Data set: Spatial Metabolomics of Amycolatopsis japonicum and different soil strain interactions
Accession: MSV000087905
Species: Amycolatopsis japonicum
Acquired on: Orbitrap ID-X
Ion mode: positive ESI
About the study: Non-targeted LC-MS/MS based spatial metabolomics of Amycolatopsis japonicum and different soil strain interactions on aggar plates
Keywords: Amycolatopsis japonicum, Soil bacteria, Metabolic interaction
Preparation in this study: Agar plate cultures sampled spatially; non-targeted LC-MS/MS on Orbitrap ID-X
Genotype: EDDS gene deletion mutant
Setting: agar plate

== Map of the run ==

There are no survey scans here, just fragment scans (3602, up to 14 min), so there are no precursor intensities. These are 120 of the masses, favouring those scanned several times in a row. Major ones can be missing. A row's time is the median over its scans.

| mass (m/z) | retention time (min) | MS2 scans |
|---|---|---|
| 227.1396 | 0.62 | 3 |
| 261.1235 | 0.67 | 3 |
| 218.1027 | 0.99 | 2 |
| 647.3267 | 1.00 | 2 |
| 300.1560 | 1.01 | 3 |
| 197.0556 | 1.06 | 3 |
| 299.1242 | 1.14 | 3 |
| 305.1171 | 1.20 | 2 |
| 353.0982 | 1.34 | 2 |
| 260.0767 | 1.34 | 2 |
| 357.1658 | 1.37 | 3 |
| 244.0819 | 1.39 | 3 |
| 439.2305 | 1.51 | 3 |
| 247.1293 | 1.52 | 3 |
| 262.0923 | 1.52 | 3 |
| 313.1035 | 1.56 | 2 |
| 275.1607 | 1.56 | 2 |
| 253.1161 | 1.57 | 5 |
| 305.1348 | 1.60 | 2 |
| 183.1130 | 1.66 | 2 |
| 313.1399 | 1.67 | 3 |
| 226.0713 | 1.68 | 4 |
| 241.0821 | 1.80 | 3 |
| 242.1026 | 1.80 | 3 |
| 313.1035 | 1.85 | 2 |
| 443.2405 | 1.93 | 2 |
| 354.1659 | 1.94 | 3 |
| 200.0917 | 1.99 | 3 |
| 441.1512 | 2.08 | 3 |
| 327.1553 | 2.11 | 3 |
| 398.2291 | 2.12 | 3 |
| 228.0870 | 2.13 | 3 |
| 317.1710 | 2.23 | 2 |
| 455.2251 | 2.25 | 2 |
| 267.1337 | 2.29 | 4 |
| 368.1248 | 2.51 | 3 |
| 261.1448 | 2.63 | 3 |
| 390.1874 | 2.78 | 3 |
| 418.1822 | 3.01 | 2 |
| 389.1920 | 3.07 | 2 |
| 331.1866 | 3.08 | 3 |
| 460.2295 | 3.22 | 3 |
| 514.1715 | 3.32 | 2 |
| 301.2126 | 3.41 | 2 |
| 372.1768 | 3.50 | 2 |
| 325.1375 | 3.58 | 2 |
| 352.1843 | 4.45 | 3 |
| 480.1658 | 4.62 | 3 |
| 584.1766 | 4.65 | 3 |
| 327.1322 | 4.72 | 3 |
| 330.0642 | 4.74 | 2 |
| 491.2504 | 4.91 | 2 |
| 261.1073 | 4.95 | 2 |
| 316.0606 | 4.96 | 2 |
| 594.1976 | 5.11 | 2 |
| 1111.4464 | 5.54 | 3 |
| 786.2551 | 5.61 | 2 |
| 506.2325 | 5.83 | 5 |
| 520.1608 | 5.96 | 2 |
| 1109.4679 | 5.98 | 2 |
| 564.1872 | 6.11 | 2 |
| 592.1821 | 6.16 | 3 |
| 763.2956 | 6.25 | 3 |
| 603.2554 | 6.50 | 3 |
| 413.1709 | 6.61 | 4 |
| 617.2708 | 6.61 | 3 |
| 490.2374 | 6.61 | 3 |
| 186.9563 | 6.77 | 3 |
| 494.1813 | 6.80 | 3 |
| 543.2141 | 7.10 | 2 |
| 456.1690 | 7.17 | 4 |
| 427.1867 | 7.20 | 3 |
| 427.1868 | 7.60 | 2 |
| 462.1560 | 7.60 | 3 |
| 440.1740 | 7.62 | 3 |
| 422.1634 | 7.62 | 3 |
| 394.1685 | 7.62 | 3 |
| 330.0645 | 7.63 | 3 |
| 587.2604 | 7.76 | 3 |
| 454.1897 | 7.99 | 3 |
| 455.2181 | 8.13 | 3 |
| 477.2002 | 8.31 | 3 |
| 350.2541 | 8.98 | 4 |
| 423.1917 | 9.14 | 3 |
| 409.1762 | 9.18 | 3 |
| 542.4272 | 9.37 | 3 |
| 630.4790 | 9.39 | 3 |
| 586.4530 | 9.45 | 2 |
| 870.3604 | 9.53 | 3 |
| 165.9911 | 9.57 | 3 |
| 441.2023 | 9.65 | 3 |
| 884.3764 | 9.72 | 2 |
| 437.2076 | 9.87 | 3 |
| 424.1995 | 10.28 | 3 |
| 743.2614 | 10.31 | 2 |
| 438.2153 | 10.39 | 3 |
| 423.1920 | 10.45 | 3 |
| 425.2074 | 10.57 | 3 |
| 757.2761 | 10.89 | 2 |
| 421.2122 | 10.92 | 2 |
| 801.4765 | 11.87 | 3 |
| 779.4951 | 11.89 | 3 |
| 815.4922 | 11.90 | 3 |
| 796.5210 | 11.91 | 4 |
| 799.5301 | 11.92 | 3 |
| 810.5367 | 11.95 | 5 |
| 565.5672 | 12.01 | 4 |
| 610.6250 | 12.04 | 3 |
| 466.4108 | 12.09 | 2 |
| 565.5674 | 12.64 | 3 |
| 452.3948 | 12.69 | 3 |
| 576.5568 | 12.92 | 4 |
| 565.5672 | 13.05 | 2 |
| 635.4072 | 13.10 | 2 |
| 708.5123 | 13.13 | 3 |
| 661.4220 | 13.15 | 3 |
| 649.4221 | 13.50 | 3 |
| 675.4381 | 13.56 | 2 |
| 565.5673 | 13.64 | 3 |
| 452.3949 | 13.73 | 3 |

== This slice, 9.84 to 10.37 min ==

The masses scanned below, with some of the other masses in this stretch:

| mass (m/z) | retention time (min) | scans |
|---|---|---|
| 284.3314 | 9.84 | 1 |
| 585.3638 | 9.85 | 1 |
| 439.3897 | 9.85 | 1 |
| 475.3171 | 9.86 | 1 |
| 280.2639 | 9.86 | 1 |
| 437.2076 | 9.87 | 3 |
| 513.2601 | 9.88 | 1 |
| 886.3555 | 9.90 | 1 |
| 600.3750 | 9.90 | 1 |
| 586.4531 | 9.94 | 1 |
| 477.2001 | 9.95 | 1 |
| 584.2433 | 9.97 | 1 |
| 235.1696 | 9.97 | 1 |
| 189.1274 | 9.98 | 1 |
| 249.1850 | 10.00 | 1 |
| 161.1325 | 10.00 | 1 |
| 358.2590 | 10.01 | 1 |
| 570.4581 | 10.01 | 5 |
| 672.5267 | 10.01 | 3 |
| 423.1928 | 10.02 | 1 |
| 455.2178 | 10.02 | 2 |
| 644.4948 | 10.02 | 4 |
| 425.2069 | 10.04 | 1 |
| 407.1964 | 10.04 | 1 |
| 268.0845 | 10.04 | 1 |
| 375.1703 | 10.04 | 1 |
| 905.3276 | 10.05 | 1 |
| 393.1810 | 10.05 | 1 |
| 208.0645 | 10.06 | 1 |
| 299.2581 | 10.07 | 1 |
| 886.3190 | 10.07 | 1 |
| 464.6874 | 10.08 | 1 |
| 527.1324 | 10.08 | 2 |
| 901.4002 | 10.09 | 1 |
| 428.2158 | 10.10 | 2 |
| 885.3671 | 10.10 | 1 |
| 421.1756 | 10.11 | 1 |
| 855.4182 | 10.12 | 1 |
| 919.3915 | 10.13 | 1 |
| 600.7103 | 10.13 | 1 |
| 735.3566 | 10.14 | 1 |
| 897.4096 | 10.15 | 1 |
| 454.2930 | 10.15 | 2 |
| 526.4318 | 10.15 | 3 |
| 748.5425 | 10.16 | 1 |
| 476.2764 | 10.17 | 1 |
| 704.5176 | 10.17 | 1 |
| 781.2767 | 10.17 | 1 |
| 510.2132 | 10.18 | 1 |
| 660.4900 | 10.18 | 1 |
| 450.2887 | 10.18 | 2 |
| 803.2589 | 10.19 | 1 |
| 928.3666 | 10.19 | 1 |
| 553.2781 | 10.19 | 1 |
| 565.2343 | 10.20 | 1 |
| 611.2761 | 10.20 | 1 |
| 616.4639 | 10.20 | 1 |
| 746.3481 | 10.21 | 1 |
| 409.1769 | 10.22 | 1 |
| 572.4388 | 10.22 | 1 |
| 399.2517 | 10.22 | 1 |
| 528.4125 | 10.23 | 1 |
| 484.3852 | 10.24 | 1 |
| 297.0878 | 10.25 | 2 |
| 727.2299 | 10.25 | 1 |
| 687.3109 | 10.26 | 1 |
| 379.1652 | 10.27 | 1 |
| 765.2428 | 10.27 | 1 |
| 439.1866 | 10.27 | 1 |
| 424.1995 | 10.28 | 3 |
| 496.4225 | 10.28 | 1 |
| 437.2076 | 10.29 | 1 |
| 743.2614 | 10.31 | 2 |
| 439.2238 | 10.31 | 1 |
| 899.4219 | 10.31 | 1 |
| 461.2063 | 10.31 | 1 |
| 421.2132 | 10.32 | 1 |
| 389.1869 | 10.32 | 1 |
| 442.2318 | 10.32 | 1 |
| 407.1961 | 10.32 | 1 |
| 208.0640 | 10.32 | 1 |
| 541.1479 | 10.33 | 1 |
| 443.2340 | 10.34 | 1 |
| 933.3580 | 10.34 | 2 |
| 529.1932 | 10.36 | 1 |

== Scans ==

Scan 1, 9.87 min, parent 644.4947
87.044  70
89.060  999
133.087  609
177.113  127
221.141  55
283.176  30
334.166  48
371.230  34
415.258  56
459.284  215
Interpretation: C32H70NO11+; most likely C32H66O11 as [M+NH4]+. No structure assigned. Class: Organooxygen compounds.
Possible structures for C32H66O11 [M+NH4]+ (probability): CCCCCCCCCCCCOCCOCCOCCOCCOCCOCCOCCOCCOCCOCCO, p=37%; CC(C)CC(C)CC(CC(C)C)OCCOCCOCCOCCOCCOCCOCCOCCOCCOCCO, p=6%; CCCCCCCCCCC(C)OCCOCCOCCOCCOCCOCCOCCOCCOCCOCCO (in silico), p=4%; none of these, p=53%
Peaks: 87.044 C4H7O2+; 89.060 C4H9O2+; 133.087 C6H13O3+

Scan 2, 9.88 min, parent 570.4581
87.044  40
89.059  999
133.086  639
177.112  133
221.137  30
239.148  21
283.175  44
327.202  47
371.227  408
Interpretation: C29H64NO9+; most likely C29H60O9 as [M+NH4]+. No structure assigned. Class: Organooxygen compounds.
Possible structures for C29H60O9 [M+NH4]+ (probability): CCCCCCCCCCCC(C)OCCOCCOCCOCCOCCOCCOCCOCCO, p=26%; CCCCCCCCCCCCCOCCOCCOCCOCCOCCOCCOCCOCCO, p=14%; CCCCCCCCCCC(CC)OCCOCCOCCOCCOCCOCCOCCOCCO (in silico), p=4%; CCCCCCC(CCCCCC)OCCOCCOCCOCCOCCOCCOCCOCCO (in silico), p=3%; none of these, p=53%
Peaks: 87.044 C4H7O2+; 89.059 C4H9O2+; 133.086 C6H13O3+; 177.112 C8H17O4+; 283.175 C12H27O7+; 327.202 C14H31O8+; 371.227 C16H35O9+

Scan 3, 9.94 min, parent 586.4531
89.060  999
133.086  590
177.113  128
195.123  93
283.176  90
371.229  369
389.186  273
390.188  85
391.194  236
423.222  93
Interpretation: C29H64NO10+; most likely C29H60O10 as [M+NH4]+. No structure assigned.
Peaks: 89.060 C4H9O2+; 133.086 C6H13O3+; 177.113 C8H17O4+; 195.123 C8H19O5+

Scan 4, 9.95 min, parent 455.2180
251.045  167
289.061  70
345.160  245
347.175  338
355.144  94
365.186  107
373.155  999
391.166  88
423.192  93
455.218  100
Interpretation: C25H31N2O6+; most likely C25H30N2O6 as [M+H]+. No structure assigned.
Peaks: 345.160 C22H21N2O2+; 347.175 C22H23N2O2+; 355.144 C23H19N2O2+; 365.186 C22H25N2O3+ (loss of C3H6O3); 373.155 C23H21N2O3+; 391.166 C23H23N2O4+; 423.192 C24H27N2O5+ (loss of CH4O); 455.218 C25H31N2O6+ precursor

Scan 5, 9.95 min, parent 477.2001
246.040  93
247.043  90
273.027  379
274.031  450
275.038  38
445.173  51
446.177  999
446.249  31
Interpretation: Elutes with scan 4, and together they fit one molecule, C25H30N2O6, as [M+H]+ there and [M+Na]+ here. So this ion is probably C25H30N2NaO6+.

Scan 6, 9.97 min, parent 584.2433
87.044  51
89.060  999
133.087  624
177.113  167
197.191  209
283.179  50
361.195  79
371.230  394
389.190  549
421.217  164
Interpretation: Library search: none. Formula: undetermined. Fragments with one fitting formula: 89.060 C4H9O2+, 87.044 C4H7O2+. Possible markers: 89.060 (polyethylene glycol unit).

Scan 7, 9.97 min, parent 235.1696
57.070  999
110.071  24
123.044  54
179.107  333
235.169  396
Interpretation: Ion formula C15H23O2+; adduct and structure open.
Peaks: 57.070 C4H9+; 123.044 C7H7O2+; 179.107 C11H15O2+ (loss of C4H8); 235.169 C15H23O2+ precursor

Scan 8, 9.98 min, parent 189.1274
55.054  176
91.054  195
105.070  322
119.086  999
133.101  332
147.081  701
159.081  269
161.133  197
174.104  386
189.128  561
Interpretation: Ion formula C13H17O+; adduct and structure open.
Peaks: 55.054 C4H7+; 91.054 C7H7+ (loss of C6H10O); 105.070 C8H9+ (loss of C5H8O); 119.086 C9H11+ (loss of C4H6O); 133.101 C10H13+ (loss of C3H4O); 147.081 C10H11O+ (loss of C3H6); 159.081 C11H11O+ (loss of C2H6); 161.133 C12H17+ (loss of CO); 174.104 C12H14O+•; 189.128 C13H17O+ precursor

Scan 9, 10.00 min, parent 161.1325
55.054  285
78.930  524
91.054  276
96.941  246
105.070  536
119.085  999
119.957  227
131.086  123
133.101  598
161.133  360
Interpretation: Ion formula C12H17+; adduct and structure open.
Peaks: 55.054 C4H7+; 91.054 C7H7+ (loss of C5H10); 105.070 C8H9+ (loss of C4H8); 119.085 C9H11+ (loss of C3H6); 131.086 C10H11+ (loss of C2H6); 133.101 C10H13+ (loss of C2H4); 161.133 C12H17+ precursor

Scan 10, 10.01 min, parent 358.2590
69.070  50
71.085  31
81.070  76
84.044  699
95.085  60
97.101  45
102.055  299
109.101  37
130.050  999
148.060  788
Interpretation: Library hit: CCCCCCCCCCCCCC(=O)NC(CCC(=O)O)C(=O)O; C19H35NO5; [M+H]+. The spectrum does not place double bonds or branches.
Peaks: 81.070 C6H9+; 84.044 C4H6NO+; 95.085 C7H11+; 97.101 C7H13+; 102.055 C4H8NO2+; 109.101 C8H13+; 130.050 C5H8NO3+; 148.060 C5H10NO4+

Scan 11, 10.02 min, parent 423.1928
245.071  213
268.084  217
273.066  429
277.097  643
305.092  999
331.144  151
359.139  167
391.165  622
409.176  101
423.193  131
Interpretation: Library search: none. Ranked ion formulas (unconfirmed): C24H27N2O5+ 0.12. Mass differences fit CH4O to 391.165.

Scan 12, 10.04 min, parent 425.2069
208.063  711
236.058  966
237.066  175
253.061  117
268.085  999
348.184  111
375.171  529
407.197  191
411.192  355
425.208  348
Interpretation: [M+H]+ of C24H28N2O5; a weak lead is COC(=O)c1cccc2nc3c(C(O)C(CCCC(C)C)C(=O)OC)cccc3nc12 or something close to it.
Possible structures for C24H28N2O5 [M+H]+ (probability): COC(=O)c1cccc2nc3c(C(O)C(CCCC(C)C)C(=O)OC)cccc3nc12, p=11%; none of these, p=89%
Peaks: 208.063 C13H8N2O+•; 236.058 C14H8N2O2+•; 237.066 C14H9N2O2+; 253.061 C14H9N2O3+; 268.085 C15H12N2O3+•; 348.184 C22H24N2O2+•; 375.171 C23H23N2O3+; 407.197 C24H27N2O4+ (loss of H2O); 411.192 C23H27N2O5+ (loss of CH2); 425.208 C24H29N2O5+ precursor

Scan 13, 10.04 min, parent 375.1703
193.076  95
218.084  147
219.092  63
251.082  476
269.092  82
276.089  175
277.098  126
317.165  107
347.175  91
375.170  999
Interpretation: Ion formula probably C23H23N2O3+.
Peaks: 193.076 C13H9N2+; 218.084 C15H10N2+•; 219.092 C15H11N2+; 251.082 C15H11N2O2+; 269.092 C15H13N2O3+; 276.089 C17H12N2O2+•; 277.098 C17H13N2O2+ (loss of C6H10O); 317.165 C21H21N2O+ (loss of C2H2O2); 347.175 C22H23N2O2+ (loss of CO); 375.170 C23H23N2O3+ precursor

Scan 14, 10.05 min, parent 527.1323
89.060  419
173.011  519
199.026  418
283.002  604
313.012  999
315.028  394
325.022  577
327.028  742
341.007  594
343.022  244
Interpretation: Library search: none. Ranked ion formulas (unconfirmed): C22H27N2O11S+ 0.10. Fragments with one fitting formula: 89.060 C4H9O2+. Possible markers: 89.060 (polyethylene glycol unit).

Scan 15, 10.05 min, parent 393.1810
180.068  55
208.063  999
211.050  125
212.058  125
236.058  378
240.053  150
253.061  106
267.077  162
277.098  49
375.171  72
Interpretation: Ion formula probably C23H25N2O4+.
Peaks: 208.063 C13H8N2O+•; 211.050 C12H7N2O2+; 212.058 C12H8N2O2+•; 236.058 C14H8N2O2+•; 240.053 C13H8N2O3+•; 253.061 C14H9N2O3+; 267.077 C15H11N2O3+; 277.098 C17H13N2O2+; 375.171 C23H23N2O3+ (loss of H2O)

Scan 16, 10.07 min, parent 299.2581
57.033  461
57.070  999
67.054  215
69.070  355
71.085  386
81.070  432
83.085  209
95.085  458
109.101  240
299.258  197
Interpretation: Ion formula C18H35O3+; adduct and structure open.
Peaks: 57.033 C3H5O+; 57.070 C4H9+; 67.054 C5H7+; 69.070 C5H9+; 71.085 C5H11+; 81.070 C6H9+; 83.085 C6H11+; 95.085 C7H11+; 109.101 C8H13+; 299.258 C18H35O3+ precursor

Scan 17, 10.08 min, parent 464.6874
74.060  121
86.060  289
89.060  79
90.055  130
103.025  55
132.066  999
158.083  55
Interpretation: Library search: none. Formula: undetermined. Fragments with one fitting formula: 90.055 C3H8NO2+, 86.060 C4H8NO+, 74.060 C3H8NO+.

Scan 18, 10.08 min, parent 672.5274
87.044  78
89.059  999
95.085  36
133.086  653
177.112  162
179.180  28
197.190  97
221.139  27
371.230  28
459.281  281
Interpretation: C34H74NO11+; most likely C34H70O11 as [M+NH4]+. No structure assigned. Class: Organooxygen compounds.
Possible structures for C34H70O11 [M+NH4]+ (probability): CCCCCCCCCCCCCCOCCOCCOCCOCCOCCOCCOCCOCCOCCOCCO, p=28%; CCCCCCCCCCCCC(C)OCCOCCOCCOCCOCCOCCOCCOCCOCCOCCO (in silico), p=5%; none of these, p=67%
Peaks: 87.044 C4H7O2+; 89.059 C4H9O2+; 133.086 C6H13O3+; 177.112 C8H17O4+; 197.190 C13H25O+; 459.281 C20H43O11+

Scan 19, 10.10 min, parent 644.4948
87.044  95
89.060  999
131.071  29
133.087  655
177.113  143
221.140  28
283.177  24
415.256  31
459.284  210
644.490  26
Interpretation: C32H70NO11+; most likely C32H66O11 as [M+NH4]+. No structure assigned. Class: Organooxygen compounds.
Possible structures for C32H66O11 [M+NH4]+ (probability): CCCCCCCCCCCCOCCOCCOCCOCCOCCOCCOCCOCCOCCOCCO, p=37%; CC(C)CC(C)CC(CC(C)C)OCCOCCOCCOCCOCCOCCOCCOCCOCCOCCO, p=6%; CCCCCCCCCCC(C)OCCOCCOCCOCCOCCOCCOCCOCCOCCOCCO (in silico), p=4%; none of these, p=53%
Peaks: 87.044 C4H7O2+; 89.060 C4H9O2+; 133.087 C6H13O3+; 644.490 C32H70NO11+ precursor

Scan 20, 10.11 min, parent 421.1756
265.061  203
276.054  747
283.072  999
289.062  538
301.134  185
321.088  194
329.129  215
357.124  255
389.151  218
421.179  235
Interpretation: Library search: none. Ranked ion formulas (unconfirmed): C24H25N2O5+ 0.28.

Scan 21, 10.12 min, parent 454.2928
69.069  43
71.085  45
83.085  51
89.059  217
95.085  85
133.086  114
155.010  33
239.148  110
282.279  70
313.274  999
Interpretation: Lipid: LPE 16:0 (C21H44NO7P, [M+H]+). Branching and the place of the chain on the backbone are not determined.
Peaks: 69.069 C5H9+; 71.085 C5H11+; 83.085 C6H11+; 89.059 C4H9O2+; 95.085 C7H11+; 133.086 C6H13O3+; 282.279 C18H36NO+; 313.274 C19H37O3+

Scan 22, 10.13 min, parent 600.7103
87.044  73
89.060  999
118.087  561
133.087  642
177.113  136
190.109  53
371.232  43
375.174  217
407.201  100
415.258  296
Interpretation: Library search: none. Formula: undetermined. Fragments with one fitting formula: 89.060 C4H9O2+, 87.044 C4H7O2+. Possible markers: 89.060 (polyethylene glycol unit).

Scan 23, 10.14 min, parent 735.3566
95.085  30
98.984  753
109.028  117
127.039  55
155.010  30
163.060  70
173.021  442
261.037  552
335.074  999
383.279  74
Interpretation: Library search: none. Ranked ion formulas (unconfirmed): C31H60O17P+ 0.30; C36H56NaO14+ 0.16. Fragments with one fitting formula: 163.060 C6H11O5+, 127.039 C6H7O3+, 109.028 C6H5O2+.

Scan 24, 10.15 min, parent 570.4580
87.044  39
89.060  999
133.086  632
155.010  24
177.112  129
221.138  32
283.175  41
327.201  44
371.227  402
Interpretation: C29H64NO9+; most likely C29H60O9 as [M+NH4]+. No structure assigned. Class: Organooxygen compounds.
Possible structures for C29H60O9 [M+NH4]+ (probability): CCCCCCCCCCCC(C)OCCOCCOCCOCCOCCOCCOCCOCCO, p=26%; CCCCCCCCCCCCCOCCOCCOCCOCCOCCOCCOCCOCCO, p=14%; CCCCCCCCCCC(CC)OCCOCCOCCOCCOCCOCCOCCOCCO (in silico), p=4%; CCCCCCC(CCCCCC)OCCOCCOCCOCCOCCOCCOCCOCCO (in silico), p=3%; none of these, p=53%
Peaks: 89.060 C4H9O2+; 133.086 C6H13O3+; 177.112 C8H17O4+; 283.175 C12H27O7+; 327.201 C14H31O8+; 371.227 C16H35O9+

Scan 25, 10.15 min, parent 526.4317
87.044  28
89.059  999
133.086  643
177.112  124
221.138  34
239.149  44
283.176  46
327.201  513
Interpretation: C27H60NO8+; most likely C27H56O8 as [M+NH4]+. No structure assigned.
Possible structures for C27H56O8 [M+NH4]+ (probability): CCCCCCCCCCCCCOCCOCCOCCOCCOCCOCCOCCO, p=19%; CCCCCCCCCCCC(C)OCCOCCOCCOCCOCCOCCOCCO (in silico), p=10%; none of these, p=71%
Peaks: 239.149 C10H23O6+; 283.176 C12H27O7+; 327.201 C14H31O8+

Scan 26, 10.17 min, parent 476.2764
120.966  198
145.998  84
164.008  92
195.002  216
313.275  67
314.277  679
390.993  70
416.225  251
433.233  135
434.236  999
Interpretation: Elutes with scan 21, and together they fit one molecule, C21H44NO7P, as [M+H]+ there and [M+Na]+ here. The ion is then C21H44NNaO7P+.

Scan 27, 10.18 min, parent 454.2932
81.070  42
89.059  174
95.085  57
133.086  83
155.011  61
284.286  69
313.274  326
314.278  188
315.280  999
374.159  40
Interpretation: LPE 16:0, C21H44NO7P, [M+H]+; lysophosphatidylethanolamine by its class-specific fragments.
Peaks: 81.070 C6H9+; 89.059 C4H9O2+; 95.085 C7H11+; 133.086 C6H13O3+; 155.011 C3H8O5P+; 313.274 C19H37O3+

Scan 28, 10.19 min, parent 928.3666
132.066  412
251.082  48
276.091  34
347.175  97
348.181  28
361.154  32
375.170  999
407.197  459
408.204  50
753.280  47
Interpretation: [M+H]+ of C45H53N9O11S; a weak lead is CC(C)CC1NC(=O)C(c2cccs2)NC(=O)C(CC(=O)O)NC(=O)C(CC(=O)N2CCN(c3ccccc3)CC2)NC(=O)C(CC(=O)O)NC(=O)C(Cc2c[nH]c3ccccc23)NC1=O or something close to it.
Peaks: 132.066 C5H10NO3+

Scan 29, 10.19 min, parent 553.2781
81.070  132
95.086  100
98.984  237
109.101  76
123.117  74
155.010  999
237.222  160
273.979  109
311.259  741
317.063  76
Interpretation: Tentatively the lipid LPI 16:1 (C25H47O12P, [M+H-H2O]+).
Peaks: 81.070 C6H9+; 95.086 C7H11+; 98.984 H4O4P+; 109.101 C8H13+; 123.117 C9H15+; 155.010 C3H8O5P+; 237.222 C16H29O+; 311.259 C19H35O3+; 317.063 C9H18O10P+

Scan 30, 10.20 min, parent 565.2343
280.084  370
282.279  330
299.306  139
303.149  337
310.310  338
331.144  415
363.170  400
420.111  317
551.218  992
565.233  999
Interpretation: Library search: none. Formula: undetermined.

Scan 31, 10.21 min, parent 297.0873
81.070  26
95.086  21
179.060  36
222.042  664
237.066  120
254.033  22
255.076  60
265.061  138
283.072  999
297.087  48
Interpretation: [M+H]+ of C16H12N2O4; a weak lead is Phencomycin methyl ester, COC(=O)c1cccc2nc3c(C(=O)OC)cccc3nc12 or something close to it. Class: Diazanaphthalenes.
Possible structures for C16H12N2O4 [M+H]+ (probability): Phencomycin methyl ester, COC(=O)c1cccc2nc3c(C(=O)OC)cccc3nc12, p=36%; dimethyl phenazine-1,9-dicarboxylate, COC(=O)c1cccc2nc3cccc(C(=O)OC)c3nc12, p=4%; none of these, p=60%
Peaks: 237.066 C14H9N2O2+ (loss of C2H4O2); 255.076 C14H11N2O3+ (loss of C2H2O); 265.061 C15H9N2O3+ (loss of CH4O); 283.072 C15H11N2O4+ (loss of CH2); 297.087 C16H13N2O4+ precursor

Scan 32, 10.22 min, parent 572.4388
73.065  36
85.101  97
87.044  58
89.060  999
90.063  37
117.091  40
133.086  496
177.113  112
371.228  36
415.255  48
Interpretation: [M+NH4]+ of C28H58O10; a weak lead is CCCCCCCCCCOCCOCCOCCOCCOCCOCCOCCOCCOCCO or something close to it. Class: Organooxygen compounds.
Peaks: 85.101 C6H13+; 87.044 C4H7O2+; 89.060 C4H9O2+; 133.086 C6H13O3+; 177.113 C8H17O4+

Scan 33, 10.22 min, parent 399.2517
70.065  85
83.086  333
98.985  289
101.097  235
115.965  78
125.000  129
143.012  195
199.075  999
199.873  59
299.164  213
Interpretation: [M+H]+ of C18H39O7P, probably Tri(butoxyethyl)phosphate, CCCCOCCOP(=O)(OCCOCCCC)OCCOCCCC.

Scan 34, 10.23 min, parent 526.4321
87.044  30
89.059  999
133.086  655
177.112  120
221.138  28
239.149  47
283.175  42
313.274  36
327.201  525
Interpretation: C27H60NO8+; most likely C27H56O8 as [M+NH4]+. No structure assigned. Class: Organooxygen compounds.
Possible structures for C27H56O8 [M+NH4]+ (probability): CCCCCCCCCCCCCOCCOCCOCCOCCOCCOCCOCCO, p=19%; CCCCCCCCCCCC(C)OCCOCCOCCOCCOCCOCCOCCO (in silico), p=10%; none of these, p=71%
Peaks: 239.149 C10H23O6+; 283.175 C12H27O7+; 327.201 C14H31O8+

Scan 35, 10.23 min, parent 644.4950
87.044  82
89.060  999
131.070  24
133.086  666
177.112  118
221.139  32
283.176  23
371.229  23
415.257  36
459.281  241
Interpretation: Level 3: related to the [M+NH4]+ ion of Polidocanol, CCCCCCCCCCCCOCCOCCOCCOCCOCCOCCOCCOCCOCCO, with +C2H4O (+44.0262 Da). (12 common, 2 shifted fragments) Likely C32H66O11, observed as [M+NH4]+. Treat the relationship as a lead only.
Peaks: 87.044 C4H7O2+; 89.060 C4H9O2+; 131.070 C6H11O3+; 133.086 C6H13O3+; 177.112 C8H17O4+; 283.176 C12H27O7+; 371.229 C16H35O9+; 459.281 C20H43O11+

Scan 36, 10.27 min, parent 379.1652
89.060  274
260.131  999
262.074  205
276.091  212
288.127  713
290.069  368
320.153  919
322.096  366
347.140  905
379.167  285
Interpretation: Ion formula probably C22H23N2O4+.
Peaks: 260.131 C18H16N2+•; 262.074 C16H10N2O2+•; 290.069 C17H10N2O3+•; 322.096 C18H14N2O4+•; 347.140 C21H19N2O3+ (loss of CH4O); 379.167 C22H23N2O4+ precursor

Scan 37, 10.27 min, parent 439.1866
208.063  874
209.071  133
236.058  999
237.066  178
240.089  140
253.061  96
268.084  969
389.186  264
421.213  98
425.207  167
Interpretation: C24H27N2O6+; most likely C24H26N2O6 as [M+H]+. No structure assigned. Class: Diazanaphthalenes.
Peaks: 208.063 C13H8N2O+•; 209.071 C13H9N2O+; 236.058 C14H8N2O2+•; 237.066 C14H9N2O2+; 240.089 C14H12N2O2+•; 253.061 C14H9N2O3+; 268.084 C15H12N2O3+•

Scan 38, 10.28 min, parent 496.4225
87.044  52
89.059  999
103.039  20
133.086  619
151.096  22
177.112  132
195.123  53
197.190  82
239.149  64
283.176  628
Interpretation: C26H58NO7+; most likely C26H54O7 as [M+NH4]+. No structure assigned.
Peaks: 87.044 C4H7O2+; 195.123 C8H19O5+; 197.190 C13H25O+; 239.149 C10H23O6+; 283.176 C12H27O7+

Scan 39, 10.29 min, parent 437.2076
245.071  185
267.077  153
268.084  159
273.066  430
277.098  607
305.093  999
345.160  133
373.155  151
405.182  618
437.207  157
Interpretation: Elutes with scan 33, and the two masses fit one molecule, C18H39O7P, as [M+H]+ there and [M+K]+ here. Without that clue: C25H29N2O5+; most likely C25H28N2O5 as [M+H]+. No structure assigned.
Peaks: 245.071 C16H9N2O+; 267.077 C15H11N2O3+; 268.084 C15H12N2O3+•; 277.098 C17H13N2O2+; 305.093 C18H13N2O3+; 345.160 C22H21N2O2+ (loss of C3H8O3); 373.155 C23H21N2O3+; 405.182 C24H25N2O4+ (loss of CH4O); 437.207 C25H29N2O5+ precursor

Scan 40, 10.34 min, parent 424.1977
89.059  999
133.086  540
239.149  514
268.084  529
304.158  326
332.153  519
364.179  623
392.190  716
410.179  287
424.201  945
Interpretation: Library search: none. Formula: undetermined. Fragments with one fitting formula: 133.086 C6H13O3+, 89.059 C4H9O2+. Possible markers: 133.086 (polyethylene glycol unit), 89.059 (polyethylene glycol unit).

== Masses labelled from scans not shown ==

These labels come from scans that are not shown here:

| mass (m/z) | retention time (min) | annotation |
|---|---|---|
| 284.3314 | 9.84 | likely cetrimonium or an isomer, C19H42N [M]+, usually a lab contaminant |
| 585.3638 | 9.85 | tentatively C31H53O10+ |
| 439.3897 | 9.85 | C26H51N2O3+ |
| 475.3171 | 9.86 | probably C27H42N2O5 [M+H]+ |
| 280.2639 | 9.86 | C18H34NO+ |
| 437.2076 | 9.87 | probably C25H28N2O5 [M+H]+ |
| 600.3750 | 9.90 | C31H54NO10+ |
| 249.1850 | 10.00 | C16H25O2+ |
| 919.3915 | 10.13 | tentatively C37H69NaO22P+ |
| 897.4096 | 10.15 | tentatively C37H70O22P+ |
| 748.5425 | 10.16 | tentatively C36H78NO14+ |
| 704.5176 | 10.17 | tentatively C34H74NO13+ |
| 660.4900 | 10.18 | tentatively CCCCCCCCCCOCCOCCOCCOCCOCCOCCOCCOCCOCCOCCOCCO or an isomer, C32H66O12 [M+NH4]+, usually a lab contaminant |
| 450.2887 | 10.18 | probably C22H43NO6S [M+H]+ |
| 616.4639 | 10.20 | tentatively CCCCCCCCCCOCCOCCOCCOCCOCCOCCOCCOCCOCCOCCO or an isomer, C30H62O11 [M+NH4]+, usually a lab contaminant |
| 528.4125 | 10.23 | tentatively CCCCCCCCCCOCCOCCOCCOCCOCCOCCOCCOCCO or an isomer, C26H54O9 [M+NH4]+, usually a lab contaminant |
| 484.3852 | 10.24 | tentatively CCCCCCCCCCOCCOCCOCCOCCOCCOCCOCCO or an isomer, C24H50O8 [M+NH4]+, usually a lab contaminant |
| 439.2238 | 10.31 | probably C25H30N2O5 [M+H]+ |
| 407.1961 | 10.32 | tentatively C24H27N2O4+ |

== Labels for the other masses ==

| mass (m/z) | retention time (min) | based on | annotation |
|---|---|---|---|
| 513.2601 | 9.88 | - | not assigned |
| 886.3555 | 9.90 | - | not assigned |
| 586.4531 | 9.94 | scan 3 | probably C29H60O10 [M+NH4]+ |
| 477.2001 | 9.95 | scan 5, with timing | probably [M+Na]+ of the molecule that gives 455.2178 (C25H30N2O6) |
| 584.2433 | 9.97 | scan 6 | not assigned |
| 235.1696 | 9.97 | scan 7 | C15H23O2+ |
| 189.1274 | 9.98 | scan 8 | C13H17O+ |
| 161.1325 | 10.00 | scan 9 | C12H17+ |
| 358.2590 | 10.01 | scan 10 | putatively CCCCCCCCCCCCCC(=O)NC(CCC(=O)O)C(=O)O or an isomer, C19H35NO5 [M+H]+ |
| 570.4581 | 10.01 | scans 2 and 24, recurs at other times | probably C29H60O9 [M+NH4]+ (perhaps background, or a peak's tail) |
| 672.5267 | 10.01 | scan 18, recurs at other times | probably C34H70O11 [M+NH4]+ (perhaps background, or a peak's tail) |
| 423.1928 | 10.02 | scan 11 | not assigned |
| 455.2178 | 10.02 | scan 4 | probably C25H30N2O6 [M+H]+ |
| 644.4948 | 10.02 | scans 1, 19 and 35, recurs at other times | probably C32H66O11 [M+NH4]+ (perhaps background, or a peak's tail) |
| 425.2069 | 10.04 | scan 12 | tentatively COC(=O)c1cccc2nc3c(C(O)C(CCCC(C)C)C(=O)OC)cccc3nc12 or an isomer, C24H28N2O5 [M+H]+ |
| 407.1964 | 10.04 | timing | probably [M+H-H2O]+ of the molecule that gives 425.2069 (C24H28N2O5) |
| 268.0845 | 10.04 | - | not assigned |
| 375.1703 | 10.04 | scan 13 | tentatively C23H23N2O3+ |
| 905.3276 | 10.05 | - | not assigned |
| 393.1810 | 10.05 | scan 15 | tentatively C23H25N2O4+ |
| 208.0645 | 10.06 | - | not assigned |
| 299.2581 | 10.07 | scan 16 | C18H35O3+ |
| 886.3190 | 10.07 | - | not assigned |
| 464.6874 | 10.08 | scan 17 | not assigned |
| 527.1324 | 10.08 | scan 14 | not assigned |
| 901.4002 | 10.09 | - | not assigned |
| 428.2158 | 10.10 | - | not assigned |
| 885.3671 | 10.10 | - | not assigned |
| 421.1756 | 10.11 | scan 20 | not assigned |
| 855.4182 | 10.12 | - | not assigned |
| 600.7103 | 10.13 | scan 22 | not assigned |
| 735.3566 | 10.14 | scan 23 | not assigned |
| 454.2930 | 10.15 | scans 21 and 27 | LPE 16:0, C21H44NO7P [M+H]+ |
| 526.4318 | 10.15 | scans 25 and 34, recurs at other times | probably C27H56O8 [M+NH4]+ (perhaps background, or a peak's tail) |
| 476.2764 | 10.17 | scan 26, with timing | probably [M+Na]+ of the molecule that gives 454.2930 (LPE 16:0) |
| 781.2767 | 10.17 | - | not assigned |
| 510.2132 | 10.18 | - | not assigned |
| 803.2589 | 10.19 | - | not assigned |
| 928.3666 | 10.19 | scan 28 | tentatively CC(C)CC1NC(=O)C(c2cccs2)NC(=O)C(CC(=O)O)NC(=O)C(CC(=O)N2CCN(c3ccccc3)CC2)NC(=O)C(CC(=O)O)NC(=O)C(Cc2c[nH]c3ccccc23)NC1=O or an isomer, C45H53N9O11S [M+H]+ |
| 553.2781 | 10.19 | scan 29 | tentatively LPI 16:1, C25H47O12P [M+H-H2O]+ |
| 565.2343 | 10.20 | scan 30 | not assigned |
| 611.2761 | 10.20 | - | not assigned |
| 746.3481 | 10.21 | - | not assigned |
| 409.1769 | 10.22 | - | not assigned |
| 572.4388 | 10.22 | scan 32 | tentatively CCCCCCCCCCOCCOCCOCCOCCOCCOCCOCCOCCOCCO or an isomer, C28H58O10 [M+NH4]+, usually a lab contaminant |
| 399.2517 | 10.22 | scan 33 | likely Tri(butoxyethyl)phosphate, C18H39O7P [M+H]+, usually a lab contaminant |
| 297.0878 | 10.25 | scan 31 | tentatively Phencomycin methyl ester or an isomer, C16H12N2O4 [M+H]+ |
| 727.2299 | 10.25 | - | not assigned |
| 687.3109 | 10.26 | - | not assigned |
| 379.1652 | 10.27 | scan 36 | tentatively C22H23N2O4+ |
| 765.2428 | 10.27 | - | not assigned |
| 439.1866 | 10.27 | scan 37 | probably C24H26N2O6 [M+H]+ |
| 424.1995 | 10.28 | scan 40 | not assigned |
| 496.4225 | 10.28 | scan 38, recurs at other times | probably C26H54O7 [M+NH4]+ (perhaps background, or a peak's tail) |
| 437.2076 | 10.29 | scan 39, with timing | probably C25H28N2O5 [M+H]+, though it may just be [M+K]+ of the molecule that gives 399.2517 (likely Tri(butoxyethyl)phosphate), usually a lab contaminant |
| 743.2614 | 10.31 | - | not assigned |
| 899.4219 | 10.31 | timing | probably [2M+Na]+ of the molecule that gives 439.2238 (C25H30N2O5) |
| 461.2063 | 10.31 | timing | probably [M+Na]+ of the molecule that gives 439.2238 (C25H30N2O5) |
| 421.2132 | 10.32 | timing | probably [M+H-H2O]+ of the molecule that gives 439.2238 (C25H30N2O5) |
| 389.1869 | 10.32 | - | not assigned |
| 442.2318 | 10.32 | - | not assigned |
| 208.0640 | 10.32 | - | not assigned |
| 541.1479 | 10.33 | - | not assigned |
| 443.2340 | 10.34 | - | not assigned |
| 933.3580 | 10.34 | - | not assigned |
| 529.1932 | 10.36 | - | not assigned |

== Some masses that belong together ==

- At 10.02 min, 2 masses probably come from one molecule, C25H30N2O6: 455.2178 [M+H]+ and 477.2001 [M+Na]+.
- At 10.04 min, 2 masses probably come from one molecule, tentatively COC(=O)c1cccc2nc3c(C(O)C(CCCC(C)C)C(=O)OC)cccc3nc12 or an isomer (C24H28N2O5): 425.2069 [M+H]+ and 407.1964 [M+H-H2O]+.
- At 10.15 min, 2 masses probably come from one molecule, LPE 16:0 (C21H44NO7P): 454.2930 [M+H]+ and 476.2764 [M+Na]+.
- At 10.31 min, 4 masses probably come from one molecule, C25H30N2O5: 439.2238 [M+H]+, 461.2063 [M+Na]+, 421.2132 [M+H-H2O]+ and 899.4219 [2M+Na]+.